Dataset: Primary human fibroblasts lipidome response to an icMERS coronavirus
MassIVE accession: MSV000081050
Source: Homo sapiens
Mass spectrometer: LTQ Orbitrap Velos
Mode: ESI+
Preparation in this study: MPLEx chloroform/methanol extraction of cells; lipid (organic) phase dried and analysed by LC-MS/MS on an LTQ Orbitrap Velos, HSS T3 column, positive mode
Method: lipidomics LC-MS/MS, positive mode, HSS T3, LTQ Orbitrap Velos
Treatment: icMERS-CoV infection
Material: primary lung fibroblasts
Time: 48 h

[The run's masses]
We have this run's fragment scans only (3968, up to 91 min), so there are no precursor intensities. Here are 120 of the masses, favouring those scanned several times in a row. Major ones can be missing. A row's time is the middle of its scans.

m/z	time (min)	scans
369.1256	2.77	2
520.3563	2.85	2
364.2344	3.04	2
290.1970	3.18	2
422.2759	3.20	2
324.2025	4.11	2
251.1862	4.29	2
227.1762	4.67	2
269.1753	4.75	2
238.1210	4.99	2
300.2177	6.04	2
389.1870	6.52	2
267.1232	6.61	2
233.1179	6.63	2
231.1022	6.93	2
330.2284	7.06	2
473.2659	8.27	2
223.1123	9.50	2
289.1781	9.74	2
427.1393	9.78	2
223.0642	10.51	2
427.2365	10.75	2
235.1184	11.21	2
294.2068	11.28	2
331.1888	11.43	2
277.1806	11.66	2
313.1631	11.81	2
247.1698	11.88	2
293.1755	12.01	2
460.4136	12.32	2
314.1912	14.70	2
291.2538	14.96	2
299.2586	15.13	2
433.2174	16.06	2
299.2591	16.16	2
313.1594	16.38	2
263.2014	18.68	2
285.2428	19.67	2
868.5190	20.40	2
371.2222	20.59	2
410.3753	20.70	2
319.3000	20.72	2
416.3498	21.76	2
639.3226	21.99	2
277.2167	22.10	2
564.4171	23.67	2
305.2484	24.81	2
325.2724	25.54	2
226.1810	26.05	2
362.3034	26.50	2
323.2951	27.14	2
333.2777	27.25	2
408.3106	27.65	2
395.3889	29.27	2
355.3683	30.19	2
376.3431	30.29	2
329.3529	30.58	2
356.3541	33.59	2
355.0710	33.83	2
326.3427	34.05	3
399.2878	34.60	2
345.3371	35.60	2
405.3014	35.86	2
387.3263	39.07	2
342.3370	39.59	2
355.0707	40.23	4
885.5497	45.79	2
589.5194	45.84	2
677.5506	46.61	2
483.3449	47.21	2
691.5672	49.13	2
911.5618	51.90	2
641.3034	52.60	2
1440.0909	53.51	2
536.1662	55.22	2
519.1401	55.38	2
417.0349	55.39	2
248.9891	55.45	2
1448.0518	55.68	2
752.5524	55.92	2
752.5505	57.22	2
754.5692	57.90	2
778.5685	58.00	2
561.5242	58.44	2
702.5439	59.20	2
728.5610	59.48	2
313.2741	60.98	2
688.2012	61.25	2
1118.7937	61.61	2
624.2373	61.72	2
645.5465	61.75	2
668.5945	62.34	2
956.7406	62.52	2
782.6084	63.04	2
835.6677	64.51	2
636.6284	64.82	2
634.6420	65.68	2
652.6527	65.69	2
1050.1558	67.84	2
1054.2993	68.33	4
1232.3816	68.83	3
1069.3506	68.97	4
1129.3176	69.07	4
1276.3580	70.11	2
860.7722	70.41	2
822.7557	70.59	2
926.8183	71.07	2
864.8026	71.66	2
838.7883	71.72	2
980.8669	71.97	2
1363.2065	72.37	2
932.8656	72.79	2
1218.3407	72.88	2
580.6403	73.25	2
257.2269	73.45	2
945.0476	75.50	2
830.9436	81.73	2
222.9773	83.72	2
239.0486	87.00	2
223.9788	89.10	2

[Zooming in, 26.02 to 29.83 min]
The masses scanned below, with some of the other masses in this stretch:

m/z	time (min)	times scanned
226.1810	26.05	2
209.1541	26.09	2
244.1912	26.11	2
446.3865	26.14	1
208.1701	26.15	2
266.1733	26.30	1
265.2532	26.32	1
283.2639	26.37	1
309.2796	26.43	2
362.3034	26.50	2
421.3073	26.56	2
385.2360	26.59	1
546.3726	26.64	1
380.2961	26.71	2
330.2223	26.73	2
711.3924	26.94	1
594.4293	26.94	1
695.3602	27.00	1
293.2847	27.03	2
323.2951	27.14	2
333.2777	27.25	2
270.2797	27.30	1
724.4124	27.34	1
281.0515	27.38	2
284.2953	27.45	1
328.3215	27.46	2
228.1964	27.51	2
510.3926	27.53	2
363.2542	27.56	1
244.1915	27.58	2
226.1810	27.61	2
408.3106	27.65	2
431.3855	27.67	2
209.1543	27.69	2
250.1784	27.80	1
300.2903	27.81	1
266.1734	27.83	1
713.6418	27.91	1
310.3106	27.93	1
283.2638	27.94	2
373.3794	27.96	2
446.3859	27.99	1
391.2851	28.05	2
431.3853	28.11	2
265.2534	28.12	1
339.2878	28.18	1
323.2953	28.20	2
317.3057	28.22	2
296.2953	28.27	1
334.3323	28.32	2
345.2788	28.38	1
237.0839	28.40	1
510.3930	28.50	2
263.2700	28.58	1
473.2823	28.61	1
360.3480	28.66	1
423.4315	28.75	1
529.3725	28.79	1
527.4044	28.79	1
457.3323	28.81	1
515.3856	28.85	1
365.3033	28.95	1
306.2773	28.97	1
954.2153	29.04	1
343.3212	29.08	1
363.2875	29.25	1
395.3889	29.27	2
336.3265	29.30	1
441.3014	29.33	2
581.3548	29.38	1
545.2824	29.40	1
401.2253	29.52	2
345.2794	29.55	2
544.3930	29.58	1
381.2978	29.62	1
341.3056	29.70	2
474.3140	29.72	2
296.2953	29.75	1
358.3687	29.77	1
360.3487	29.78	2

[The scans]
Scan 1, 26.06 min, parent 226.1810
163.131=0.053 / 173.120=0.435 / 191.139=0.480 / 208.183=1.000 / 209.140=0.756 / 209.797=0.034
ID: Ion formula C13H24NO2+; adduct and structure open. A better scan would help confirm this. Some main peaks are unassigned, so the spectrum may be mixed.

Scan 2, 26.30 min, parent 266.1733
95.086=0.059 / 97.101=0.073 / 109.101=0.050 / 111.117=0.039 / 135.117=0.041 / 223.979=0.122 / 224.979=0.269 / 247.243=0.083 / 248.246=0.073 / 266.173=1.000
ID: By mass alone: 135.117 C10H15+, 111.117 C8H15+, 109.101 C8H13+, 97.101 C7H13+, 95.086 C7H11+.

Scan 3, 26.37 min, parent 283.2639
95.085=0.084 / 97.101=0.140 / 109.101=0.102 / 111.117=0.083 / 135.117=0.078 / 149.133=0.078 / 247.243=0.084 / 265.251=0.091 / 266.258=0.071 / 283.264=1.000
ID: C18H35O2+; most likely C18H34O2 as [M+H]+. No structure assigned.
Fragment ions:
95.085 C7H11+
97.101 C7H13+
109.101 C8H13+
111.117 C8H15+
135.117 C10H15+
149.133 C11H17+
247.243 C18H31+ loss of 2 H2O
283.264 C18H35O2+ precursor

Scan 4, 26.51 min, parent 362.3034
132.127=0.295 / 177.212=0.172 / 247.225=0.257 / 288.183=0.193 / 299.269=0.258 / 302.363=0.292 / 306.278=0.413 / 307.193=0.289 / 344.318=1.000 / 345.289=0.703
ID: Ion formula C21H41NNaO2+; adduct and structure open. This ion alone may not settle the call. Some main peaks are unassigned, so the spectrum may be mixed.

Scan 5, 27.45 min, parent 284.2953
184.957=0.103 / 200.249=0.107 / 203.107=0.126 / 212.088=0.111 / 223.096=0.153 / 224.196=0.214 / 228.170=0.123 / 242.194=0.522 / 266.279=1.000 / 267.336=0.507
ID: Ion formula probably C18H38NO+. Some main peaks are unassigned, so the spectrum may be mixed.

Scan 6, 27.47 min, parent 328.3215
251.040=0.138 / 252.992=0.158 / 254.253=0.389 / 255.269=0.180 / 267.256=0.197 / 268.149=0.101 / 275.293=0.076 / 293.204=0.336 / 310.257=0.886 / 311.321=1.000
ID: Ion formula probably C20H42NO2+. Some main peaks are unassigned, so the spectrum may be mixed.

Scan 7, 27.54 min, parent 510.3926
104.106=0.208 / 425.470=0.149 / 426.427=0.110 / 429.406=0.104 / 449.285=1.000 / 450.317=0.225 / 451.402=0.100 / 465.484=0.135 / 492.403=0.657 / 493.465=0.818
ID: Ion formula probably C26H57NO6P+. Some main peaks are unassigned, so the spectrum may be mixed.

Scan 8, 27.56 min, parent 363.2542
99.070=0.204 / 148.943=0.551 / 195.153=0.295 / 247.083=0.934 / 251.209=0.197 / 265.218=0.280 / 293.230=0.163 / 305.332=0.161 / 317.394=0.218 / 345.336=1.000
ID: Ion formula C22H35O4+; adduct and structure open. A better scan would help confirm this. Some main peaks are unassigned, so the spectrum may be mixed.

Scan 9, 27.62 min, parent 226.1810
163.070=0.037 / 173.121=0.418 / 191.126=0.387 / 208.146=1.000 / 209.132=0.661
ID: Ion formula C13H24NO2+; adduct and structure open. A better scan would help confirm this.

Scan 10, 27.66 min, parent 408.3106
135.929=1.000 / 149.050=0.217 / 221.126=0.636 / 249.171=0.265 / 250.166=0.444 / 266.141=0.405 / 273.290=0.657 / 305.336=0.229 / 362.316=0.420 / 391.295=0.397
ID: Ion formula probably C24H42NO4+. A better scan would help confirm this. Some main peaks are unassigned, so the spectrum may be mixed.

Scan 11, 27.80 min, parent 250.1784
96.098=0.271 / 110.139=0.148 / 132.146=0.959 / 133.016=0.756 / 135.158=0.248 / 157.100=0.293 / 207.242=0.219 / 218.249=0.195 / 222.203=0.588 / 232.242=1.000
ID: Ion formula C13H25NNaO2+; adduct and structure open. This ion alone may not settle the call. Some main peaks are unassigned, so the spectrum may be mixed.

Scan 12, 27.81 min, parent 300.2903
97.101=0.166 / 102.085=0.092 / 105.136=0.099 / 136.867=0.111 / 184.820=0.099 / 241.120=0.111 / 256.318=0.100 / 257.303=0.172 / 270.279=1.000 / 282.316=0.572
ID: C18H38NO2+; most likely C18H37NO2 as [M+H]+. No structure assigned.
Fragment ions:
97.101 C7H13+
270.279 C17H36NO+ loss of CH2O

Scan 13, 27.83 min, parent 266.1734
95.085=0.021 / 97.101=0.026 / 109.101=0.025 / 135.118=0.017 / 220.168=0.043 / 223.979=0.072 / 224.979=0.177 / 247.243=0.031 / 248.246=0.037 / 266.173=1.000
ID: Ion formula C13H25NNaO3+; adduct and structure open. This ion alone may not settle the call.

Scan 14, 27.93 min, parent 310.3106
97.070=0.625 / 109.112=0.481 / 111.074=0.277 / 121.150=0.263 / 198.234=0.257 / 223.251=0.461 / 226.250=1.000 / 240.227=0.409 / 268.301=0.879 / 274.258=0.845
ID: Ion formula probably C20H40NO+. A better scan would help confirm this. Some main peaks are unassigned, so the spectrum may be mixed.

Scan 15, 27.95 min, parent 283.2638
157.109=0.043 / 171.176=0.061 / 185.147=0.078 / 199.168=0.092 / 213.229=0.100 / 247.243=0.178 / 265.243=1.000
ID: Ion formula probably C18H35O2+. Some main peaks are unassigned, so the spectrum may be mixed.

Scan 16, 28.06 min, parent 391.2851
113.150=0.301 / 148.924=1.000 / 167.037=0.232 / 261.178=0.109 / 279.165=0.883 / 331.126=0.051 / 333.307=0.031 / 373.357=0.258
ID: Ion formula probably C24H39O4+. Some main peaks are unassigned, so the spectrum may be mixed.

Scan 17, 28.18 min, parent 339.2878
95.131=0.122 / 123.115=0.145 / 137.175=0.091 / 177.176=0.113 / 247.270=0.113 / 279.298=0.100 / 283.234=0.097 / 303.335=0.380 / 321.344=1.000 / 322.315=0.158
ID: Ion formula C19H40NaO3+; adduct and structure open. This ion alone may not settle the call. Some main peaks are unassigned, so the spectrum may be mixed.

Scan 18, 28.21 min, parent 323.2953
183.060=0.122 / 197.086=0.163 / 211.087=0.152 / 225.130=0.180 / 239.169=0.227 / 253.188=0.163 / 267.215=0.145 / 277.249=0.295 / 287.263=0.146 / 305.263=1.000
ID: Ion formula C21H39O2+; adduct and structure open. A better scan would help confirm this. Some main peaks are unassigned, so the spectrum may be mixed.

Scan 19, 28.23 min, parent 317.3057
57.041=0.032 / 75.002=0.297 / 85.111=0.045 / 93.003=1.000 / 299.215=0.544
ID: Ion formula probably C19H41O3+. Some main peaks are unassigned, so the spectrum may be mixed.

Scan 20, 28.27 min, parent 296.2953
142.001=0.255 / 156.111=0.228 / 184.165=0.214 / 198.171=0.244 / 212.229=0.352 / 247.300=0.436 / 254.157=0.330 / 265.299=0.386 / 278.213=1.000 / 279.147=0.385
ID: Ion formula C19H38NO+; adduct and structure open. A better scan would help confirm this. Some main peaks are unassigned, so the spectrum may be mixed.

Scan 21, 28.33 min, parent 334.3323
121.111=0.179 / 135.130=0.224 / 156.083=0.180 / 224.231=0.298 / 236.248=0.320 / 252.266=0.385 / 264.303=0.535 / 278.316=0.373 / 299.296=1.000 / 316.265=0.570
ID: Ion formula probably C19H44NO3+.

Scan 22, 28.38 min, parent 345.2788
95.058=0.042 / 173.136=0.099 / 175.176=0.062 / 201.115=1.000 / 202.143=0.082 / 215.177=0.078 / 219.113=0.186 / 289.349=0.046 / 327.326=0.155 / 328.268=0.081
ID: Ion formula probably C23H37O2+. A better scan would help confirm this. Some main peaks are unassigned, so the spectrum may be mixed.

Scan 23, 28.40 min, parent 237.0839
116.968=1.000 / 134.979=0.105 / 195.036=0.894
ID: Reads as inorganic or metal-containing ion.

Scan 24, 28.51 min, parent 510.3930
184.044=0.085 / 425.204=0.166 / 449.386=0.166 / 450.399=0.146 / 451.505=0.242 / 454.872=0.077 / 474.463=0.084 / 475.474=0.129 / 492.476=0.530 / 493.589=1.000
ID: Ion formula probably C26H57NO6P+. Some main peaks are unassigned, so the spectrum may be mixed.

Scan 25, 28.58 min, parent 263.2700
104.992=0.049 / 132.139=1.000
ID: Ion formula probably C14H35N2O2+.
Fragment ions:
132.139 C7H18NO+

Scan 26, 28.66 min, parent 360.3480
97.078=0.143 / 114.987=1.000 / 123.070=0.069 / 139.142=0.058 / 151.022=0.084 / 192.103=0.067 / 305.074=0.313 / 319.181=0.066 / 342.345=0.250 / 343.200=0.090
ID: Ion formula probably C21H46NO3+. Some main peaks are unassigned, so the spectrum may be mixed.

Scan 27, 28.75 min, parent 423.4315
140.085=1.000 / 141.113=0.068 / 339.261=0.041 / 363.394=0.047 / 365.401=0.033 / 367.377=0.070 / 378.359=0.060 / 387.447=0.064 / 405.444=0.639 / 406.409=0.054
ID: Ion formula probably C27H55N2O+. A better scan would help confirm this. Some main peaks are unassigned, so the spectrum may be mixed.

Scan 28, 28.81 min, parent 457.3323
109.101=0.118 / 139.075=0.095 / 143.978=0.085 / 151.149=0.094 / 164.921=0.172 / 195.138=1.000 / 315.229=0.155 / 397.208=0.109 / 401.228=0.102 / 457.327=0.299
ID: By mass alone: 151.149 C11H19+, 109.101 C8H13+. Candidate ion formulas, none certain: C29H45O4+, score 0.12.

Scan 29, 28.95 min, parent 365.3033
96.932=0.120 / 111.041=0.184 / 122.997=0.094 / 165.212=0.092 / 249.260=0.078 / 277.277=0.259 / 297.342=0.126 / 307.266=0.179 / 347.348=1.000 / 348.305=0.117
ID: Ion formula probably C21H42NaO3+. This ion alone may not settle the call. Some main peaks are unassigned, so the spectrum may be mixed.

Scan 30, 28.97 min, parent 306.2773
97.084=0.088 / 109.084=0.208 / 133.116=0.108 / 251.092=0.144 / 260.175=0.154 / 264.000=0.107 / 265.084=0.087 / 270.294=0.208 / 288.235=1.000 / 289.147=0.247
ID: Ion formula probably C18H37NNaO+. This ion alone may not settle the call. Some main peaks are unassigned, so the spectrum may be mixed.

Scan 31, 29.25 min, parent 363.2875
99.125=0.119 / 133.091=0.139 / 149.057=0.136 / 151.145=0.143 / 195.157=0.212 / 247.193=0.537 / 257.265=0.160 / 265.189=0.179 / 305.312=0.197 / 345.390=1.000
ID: Ion formula probably C21H40NaO3+. This ion alone may not settle the call. Some main peaks are unassigned, so the spectrum may be mixed.

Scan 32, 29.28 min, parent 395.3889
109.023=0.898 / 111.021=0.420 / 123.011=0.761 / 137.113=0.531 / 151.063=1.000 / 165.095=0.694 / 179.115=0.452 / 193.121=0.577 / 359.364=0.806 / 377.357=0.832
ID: Ion formula C26H51O2+; adduct and structure open. A better scan would help confirm this. Some main peaks are unassigned, so the spectrum may be mixed.

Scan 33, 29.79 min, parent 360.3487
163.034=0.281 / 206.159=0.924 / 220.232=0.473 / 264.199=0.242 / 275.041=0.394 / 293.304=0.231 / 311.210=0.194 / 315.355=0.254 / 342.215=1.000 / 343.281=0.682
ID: Ion formula probably C21H46NO3+. A better scan would help confirm this.

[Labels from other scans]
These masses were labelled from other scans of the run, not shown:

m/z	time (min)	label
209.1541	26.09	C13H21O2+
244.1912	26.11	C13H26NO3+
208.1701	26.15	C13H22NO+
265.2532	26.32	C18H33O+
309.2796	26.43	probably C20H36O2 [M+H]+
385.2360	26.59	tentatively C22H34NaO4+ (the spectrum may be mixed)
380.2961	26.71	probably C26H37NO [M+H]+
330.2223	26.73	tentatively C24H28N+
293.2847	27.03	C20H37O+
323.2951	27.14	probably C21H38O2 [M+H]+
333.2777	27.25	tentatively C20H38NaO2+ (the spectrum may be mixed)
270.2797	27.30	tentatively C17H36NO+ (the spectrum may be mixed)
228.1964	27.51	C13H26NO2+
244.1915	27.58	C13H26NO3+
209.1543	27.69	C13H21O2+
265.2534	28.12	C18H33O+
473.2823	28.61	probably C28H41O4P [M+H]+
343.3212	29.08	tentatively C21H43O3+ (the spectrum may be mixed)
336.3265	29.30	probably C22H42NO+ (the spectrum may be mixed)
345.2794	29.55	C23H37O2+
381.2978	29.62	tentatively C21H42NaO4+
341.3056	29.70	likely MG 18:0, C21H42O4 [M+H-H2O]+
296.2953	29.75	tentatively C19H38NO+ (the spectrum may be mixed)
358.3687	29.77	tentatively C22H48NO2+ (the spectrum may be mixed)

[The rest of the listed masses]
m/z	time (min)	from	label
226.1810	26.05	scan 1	probably C13H24NO2+ (the spectrum may be mixed)
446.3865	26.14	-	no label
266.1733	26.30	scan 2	no label
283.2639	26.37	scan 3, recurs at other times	probably C18H34O2 [M+H]+ (perhaps background, or a peak's tail)
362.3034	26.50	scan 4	probably C21H41NNaO2+ (the spectrum may be mixed)
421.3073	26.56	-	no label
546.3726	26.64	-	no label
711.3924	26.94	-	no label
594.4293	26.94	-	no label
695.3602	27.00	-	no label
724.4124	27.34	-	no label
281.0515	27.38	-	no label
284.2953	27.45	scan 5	tentatively C18H38NO+ (the spectrum may be mixed)
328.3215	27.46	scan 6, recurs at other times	tentatively C20H42NO2+ (the spectrum may be mixed) (perhaps background, or a peak's tail)
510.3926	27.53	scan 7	tentatively C26H57NO6P+ (the spectrum may be mixed)
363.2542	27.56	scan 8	probably C22H35O4+ (the spectrum may be mixed)
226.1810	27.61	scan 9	probably C13H24NO2+
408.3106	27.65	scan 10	tentatively C24H42NO4+ (the spectrum may be mixed)
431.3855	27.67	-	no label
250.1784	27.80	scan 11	probably C13H25NNaO2+ (the spectrum may be mixed)
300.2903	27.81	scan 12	probably C18H37NO2 [M+H]+
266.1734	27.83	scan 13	probably C13H25NNaO3+
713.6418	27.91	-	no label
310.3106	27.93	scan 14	tentatively C20H40NO+ (the spectrum may be mixed)
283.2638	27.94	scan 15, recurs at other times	tentatively C18H35O2+ (the spectrum may be mixed) (perhaps background, or a peak's tail)
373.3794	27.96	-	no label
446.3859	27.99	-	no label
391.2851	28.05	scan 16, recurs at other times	tentatively C24H39O4+ (the spectrum may be mixed) (perhaps background, or a peak's tail)
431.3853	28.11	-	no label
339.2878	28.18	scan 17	probably C19H40NaO3+ (the spectrum may be mixed)
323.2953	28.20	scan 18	probably C21H39O2+ (the spectrum may be mixed)
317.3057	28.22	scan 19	tentatively C19H41O3+ (the spectrum may be mixed)
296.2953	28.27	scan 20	probably C19H38NO+ (the spectrum may be mixed)
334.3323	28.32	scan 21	tentatively C19H44NO3+
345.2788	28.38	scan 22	tentatively C23H37O2+ (the spectrum may be mixed)
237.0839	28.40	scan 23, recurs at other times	probably an inorganic or metal-containing ion (perhaps background, or a peak's tail)
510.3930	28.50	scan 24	tentatively C26H57NO6P+ (the spectrum may be mixed)
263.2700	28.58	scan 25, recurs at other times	tentatively C14H35N2O2+ (perhaps background, or a peak's tail)
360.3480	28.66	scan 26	tentatively C21H46NO3+ (the spectrum may be mixed)
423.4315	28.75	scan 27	tentatively C27H55N2O+ (the spectrum may be mixed)
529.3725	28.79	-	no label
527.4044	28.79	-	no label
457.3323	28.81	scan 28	no label
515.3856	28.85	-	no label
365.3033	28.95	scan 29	tentatively C21H42NaO3+ (the spectrum may be mixed)
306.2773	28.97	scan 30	tentatively C18H37NNaO+ (the spectrum may be mixed)
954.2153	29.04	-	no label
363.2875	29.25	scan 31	tentatively C21H40NaO3+ (the spectrum may be mixed)
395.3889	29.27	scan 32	probably C26H51O2+ (the spectrum may be mixed)
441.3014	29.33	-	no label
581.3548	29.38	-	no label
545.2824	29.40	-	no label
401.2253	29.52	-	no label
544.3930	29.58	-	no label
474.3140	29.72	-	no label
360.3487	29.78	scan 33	tentatively C21H46NO3+